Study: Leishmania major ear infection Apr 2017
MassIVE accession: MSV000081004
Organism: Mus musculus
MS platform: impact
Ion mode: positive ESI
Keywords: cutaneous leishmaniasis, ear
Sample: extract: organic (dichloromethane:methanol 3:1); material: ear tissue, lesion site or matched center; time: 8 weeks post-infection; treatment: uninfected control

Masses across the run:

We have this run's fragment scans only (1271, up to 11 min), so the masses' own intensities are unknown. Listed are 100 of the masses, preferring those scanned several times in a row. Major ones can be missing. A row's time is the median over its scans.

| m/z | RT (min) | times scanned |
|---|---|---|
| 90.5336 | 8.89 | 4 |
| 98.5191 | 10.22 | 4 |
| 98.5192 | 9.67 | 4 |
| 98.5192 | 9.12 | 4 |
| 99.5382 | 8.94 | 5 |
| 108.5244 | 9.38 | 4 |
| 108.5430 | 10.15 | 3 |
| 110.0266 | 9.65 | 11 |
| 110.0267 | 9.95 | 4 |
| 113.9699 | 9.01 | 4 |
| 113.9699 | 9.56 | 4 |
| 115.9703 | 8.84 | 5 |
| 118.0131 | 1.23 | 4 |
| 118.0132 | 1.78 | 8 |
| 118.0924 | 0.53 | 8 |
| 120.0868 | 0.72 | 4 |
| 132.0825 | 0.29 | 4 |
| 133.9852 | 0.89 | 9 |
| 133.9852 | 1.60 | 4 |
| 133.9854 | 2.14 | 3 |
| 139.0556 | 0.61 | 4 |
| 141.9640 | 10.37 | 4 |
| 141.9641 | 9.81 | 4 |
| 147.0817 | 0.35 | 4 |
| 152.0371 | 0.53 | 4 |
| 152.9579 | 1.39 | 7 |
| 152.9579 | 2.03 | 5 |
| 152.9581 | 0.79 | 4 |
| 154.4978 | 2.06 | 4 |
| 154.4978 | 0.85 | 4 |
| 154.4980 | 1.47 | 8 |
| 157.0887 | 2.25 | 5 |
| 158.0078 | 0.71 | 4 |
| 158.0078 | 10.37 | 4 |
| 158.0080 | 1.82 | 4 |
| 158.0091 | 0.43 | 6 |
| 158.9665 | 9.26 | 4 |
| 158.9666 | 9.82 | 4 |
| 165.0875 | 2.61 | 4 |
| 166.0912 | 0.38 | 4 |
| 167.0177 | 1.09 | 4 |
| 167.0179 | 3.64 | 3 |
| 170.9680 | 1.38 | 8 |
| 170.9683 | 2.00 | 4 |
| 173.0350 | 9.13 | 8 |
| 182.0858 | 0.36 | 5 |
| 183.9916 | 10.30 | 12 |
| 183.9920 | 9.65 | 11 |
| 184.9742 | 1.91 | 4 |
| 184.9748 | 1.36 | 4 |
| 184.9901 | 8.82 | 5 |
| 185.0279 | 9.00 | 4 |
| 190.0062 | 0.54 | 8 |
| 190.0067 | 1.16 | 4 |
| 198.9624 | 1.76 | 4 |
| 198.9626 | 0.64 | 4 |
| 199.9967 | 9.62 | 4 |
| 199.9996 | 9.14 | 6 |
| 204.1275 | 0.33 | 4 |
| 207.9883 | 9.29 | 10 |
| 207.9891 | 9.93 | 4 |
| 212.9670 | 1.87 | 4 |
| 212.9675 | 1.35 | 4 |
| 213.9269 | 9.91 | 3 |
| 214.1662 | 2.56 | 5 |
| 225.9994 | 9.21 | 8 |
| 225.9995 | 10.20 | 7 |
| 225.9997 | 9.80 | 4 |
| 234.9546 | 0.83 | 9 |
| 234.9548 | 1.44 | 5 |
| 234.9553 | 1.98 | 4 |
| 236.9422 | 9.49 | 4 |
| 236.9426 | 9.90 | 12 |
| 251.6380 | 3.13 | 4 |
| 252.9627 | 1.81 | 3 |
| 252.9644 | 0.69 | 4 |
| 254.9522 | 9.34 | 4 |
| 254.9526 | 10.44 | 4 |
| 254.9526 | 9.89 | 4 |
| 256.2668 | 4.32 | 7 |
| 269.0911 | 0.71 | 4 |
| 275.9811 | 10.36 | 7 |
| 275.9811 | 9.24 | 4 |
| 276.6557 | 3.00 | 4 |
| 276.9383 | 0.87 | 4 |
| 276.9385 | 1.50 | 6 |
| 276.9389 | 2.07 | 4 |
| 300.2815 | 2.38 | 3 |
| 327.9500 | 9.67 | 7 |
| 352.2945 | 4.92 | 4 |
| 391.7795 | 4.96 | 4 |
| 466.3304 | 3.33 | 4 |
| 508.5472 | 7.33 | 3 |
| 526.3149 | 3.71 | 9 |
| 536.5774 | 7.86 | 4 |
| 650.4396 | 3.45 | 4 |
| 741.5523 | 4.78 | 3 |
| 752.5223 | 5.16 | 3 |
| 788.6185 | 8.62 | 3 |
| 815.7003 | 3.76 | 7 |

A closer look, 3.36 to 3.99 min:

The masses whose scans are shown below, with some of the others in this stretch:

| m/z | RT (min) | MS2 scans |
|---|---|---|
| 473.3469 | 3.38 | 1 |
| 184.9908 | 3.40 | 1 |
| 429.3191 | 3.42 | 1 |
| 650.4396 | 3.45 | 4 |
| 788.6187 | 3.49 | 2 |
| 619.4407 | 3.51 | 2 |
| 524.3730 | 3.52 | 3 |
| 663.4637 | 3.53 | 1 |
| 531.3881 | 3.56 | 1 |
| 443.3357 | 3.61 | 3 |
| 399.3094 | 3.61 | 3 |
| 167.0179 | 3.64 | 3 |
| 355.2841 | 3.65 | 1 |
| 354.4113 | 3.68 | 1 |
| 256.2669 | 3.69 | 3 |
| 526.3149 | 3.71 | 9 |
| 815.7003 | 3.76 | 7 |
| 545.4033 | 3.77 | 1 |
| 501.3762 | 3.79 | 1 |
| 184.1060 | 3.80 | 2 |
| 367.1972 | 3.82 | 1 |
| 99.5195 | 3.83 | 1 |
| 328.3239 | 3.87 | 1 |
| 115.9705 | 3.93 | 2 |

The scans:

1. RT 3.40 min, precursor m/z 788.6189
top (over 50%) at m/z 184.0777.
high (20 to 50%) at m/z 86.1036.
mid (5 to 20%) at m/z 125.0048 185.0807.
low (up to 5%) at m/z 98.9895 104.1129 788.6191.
Ion C44H87NO8P+, likely [M+H]+ of C44H86NO8P; structure open. Likely class: Glycerophospholipids.
Fragment ions:
m/z 788.6191 precursor
m/z 184.0777 C12H10NO+

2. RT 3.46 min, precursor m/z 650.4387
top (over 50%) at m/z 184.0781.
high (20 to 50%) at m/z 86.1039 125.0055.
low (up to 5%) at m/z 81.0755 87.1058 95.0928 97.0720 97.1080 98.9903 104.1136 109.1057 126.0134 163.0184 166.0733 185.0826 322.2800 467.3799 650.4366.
Tentative composition C33H65NO9P+. Likely class: Glycerophospholipids. This scan alone may not settle the call.
Fragment ions:
m/z 650.4366 precursor
m/z 184.0781 C12H10NO+

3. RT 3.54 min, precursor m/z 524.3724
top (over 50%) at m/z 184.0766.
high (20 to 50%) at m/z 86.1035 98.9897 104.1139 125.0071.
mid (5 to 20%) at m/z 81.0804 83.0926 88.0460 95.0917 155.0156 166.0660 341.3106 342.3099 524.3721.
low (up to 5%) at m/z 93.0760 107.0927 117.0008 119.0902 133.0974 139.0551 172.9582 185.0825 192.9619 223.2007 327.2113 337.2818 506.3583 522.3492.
Tentative composition C26H55NO7P+.

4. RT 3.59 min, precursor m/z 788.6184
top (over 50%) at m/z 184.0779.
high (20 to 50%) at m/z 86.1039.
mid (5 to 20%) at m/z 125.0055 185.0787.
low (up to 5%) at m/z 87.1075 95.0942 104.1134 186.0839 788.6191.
Probably PC 36:1, C44H86NO8P, as [M+H]+. This scan alone may not settle the call.
Fragment ions:
m/z 788.6191 precursor
m/z 184.0779 C12H10NO+

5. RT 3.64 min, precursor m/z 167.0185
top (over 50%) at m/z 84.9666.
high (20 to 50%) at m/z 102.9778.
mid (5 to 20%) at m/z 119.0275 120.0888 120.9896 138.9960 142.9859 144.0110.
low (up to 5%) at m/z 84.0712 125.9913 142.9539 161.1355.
Likely inorganic or metal-containing ion.

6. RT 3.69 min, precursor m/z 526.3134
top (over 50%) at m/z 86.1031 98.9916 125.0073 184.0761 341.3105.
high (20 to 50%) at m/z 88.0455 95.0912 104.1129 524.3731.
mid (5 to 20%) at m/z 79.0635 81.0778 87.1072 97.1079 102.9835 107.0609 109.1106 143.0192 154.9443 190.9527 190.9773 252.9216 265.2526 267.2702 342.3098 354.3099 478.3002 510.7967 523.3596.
The ion is C24H49NO9P+. This scan alone may not settle the call.

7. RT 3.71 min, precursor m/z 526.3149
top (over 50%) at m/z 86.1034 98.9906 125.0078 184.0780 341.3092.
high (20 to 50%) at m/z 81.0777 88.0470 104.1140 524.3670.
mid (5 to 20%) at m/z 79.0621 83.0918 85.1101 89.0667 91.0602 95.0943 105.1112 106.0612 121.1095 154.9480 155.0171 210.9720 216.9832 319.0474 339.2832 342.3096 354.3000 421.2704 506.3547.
The ion is C24H49NO9P+. This scan alone may not settle the call. Some main peaks are unassigned, so the spectrum may be mixed.

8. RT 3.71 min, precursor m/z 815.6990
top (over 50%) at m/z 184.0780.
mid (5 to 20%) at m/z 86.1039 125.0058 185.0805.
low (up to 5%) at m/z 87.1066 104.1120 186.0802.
Ion C47H96N2O6P+, likely [M+H]+ of C47H95N2O6P; structure open. Likely class: Sphingolipids.
Fragment ions:
m/z 184.0780 C12H10NO+

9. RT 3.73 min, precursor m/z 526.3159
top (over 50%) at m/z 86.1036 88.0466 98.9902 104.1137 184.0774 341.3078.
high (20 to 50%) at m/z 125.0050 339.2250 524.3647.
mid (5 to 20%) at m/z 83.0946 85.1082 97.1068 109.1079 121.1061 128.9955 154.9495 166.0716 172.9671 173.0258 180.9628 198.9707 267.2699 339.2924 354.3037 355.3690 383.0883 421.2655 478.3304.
The ion is C24H49NO9P+. This scan alone may not settle the call. Some main peaks are unassigned, so the spectrum may be mixed.

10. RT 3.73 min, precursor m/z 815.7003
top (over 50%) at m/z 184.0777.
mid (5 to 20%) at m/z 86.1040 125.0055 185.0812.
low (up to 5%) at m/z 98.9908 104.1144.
Ion C47H96N2O6P+, likely [M+H]+ of C47H95N2O6P; structure open. Likely class: Sphingolipids.
Fragment ions:
m/z 184.0777 C12H10NO+

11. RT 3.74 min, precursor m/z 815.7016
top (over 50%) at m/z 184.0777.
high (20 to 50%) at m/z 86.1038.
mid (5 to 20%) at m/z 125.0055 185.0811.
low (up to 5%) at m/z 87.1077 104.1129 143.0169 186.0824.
Ion C47H96N2O6P+, likely [M+H]+ of C47H95N2O6P; structure open. Likely class: Sphingolipids.
Fragment ions:
m/z 184.0777 C12H10NO+

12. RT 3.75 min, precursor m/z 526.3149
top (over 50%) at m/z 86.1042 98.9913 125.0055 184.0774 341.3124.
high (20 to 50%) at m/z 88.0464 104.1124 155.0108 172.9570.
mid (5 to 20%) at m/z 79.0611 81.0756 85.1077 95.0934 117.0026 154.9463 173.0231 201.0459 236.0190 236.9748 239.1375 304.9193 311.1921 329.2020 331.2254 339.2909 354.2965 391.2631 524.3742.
Tentative composition C24H49NO9P+. This scan alone may not settle the call. Some main peaks are unassigned, so the spectrum may be mixed.

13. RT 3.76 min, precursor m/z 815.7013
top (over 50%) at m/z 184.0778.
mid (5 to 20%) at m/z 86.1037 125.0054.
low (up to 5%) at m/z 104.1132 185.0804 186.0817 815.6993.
Ion C47H96N2O6P+, likely [M+H]+ of C47H95N2O6P; structure open. Likely class: Sphingolipids.
Fragment ions:
m/z 815.6993 precursor
m/z 184.0778 C12H10NO+

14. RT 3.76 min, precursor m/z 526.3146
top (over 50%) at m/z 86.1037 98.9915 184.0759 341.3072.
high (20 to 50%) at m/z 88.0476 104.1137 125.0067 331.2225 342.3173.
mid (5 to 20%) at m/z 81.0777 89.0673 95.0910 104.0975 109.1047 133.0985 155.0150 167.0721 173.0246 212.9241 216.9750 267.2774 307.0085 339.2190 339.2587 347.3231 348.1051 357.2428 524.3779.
Tentative composition C24H49NO9P+. Some main peaks are unassigned, so the spectrum may be mixed.

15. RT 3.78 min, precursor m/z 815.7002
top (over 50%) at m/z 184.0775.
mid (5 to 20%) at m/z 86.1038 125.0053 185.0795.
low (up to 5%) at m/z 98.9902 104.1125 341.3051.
A weak lead: SM 42:1;O2, C47H95N2O6P, [M+H]+. This scan alone may not settle the call.
Fragment ions:
m/z 184.0775 C12H10NO+

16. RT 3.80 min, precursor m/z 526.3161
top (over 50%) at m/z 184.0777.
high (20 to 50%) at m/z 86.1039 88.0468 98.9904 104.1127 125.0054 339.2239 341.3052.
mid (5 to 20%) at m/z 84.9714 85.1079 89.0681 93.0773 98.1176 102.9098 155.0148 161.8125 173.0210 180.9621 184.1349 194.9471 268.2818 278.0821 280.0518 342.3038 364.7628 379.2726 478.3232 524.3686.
Tentative composition C24H49NO9P+. This scan alone may not settle the call. Some main peaks are unassigned, so the spectrum may be mixed.

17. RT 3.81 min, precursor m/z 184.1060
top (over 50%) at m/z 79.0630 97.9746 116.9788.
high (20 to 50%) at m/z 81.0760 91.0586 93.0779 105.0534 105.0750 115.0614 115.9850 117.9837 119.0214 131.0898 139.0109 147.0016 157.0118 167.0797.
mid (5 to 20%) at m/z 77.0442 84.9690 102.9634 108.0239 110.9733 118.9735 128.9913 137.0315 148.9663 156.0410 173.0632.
Losses from the precursor: NH3 to 167.0797. No formula scored well. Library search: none.

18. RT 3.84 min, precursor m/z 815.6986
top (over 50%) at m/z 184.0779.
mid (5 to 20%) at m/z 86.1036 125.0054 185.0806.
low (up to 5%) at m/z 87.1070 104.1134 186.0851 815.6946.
Ion C47H96N2O6P+, likely [M+H]+ of C47H95N2O6P; structure open. Likely class: Sphingolipids.
Fragment ions:
m/z 815.6946 precursor
m/z 184.0779 C12H10NO+

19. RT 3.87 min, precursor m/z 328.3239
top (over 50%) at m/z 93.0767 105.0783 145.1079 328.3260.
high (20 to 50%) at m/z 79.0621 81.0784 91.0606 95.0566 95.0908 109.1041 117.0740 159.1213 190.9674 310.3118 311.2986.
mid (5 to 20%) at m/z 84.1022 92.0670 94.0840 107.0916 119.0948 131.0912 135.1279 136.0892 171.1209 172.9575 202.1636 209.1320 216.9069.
Losses from the precursor: NH3 to 311.2986. No formula scored well. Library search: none.

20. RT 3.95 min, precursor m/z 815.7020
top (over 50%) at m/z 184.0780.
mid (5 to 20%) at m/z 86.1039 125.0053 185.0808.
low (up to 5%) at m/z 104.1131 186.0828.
Ion C47H96N2O6P+, likely [M+H]+ of C47H95N2O6P; structure open. Likely class: Sphingolipids.
Fragment ions:
m/z 184.0780 C12H10NO+

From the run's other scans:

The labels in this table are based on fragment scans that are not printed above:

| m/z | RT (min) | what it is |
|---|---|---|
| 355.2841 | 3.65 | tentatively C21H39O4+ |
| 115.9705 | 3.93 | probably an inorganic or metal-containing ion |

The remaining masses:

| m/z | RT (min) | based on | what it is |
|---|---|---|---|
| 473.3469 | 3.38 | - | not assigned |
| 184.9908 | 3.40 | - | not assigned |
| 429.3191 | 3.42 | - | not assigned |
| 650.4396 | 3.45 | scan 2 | tentatively C33H65NO9P+ |
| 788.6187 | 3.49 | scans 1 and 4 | likely PC 36:1, C44H86NO8P [M+H]+ |
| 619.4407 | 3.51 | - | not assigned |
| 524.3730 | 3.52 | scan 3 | tentatively C26H55NO7P+ |
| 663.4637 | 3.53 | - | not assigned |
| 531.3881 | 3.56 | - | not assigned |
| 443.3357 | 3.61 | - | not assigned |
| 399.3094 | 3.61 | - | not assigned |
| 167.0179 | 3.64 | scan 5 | probably an inorganic or metal-containing ion |
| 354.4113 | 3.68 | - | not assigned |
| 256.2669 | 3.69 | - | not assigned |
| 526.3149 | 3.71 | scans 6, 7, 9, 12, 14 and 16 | probably C24H49NO9P+ |
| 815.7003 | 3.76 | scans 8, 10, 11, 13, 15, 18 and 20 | tentatively SM 42:1;O2, C47H95N2O6P [M+H]+ |
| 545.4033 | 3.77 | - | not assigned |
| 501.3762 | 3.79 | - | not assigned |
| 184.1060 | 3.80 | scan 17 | not assigned |
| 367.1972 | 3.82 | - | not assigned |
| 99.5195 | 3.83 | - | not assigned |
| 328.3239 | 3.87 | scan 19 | not assigned |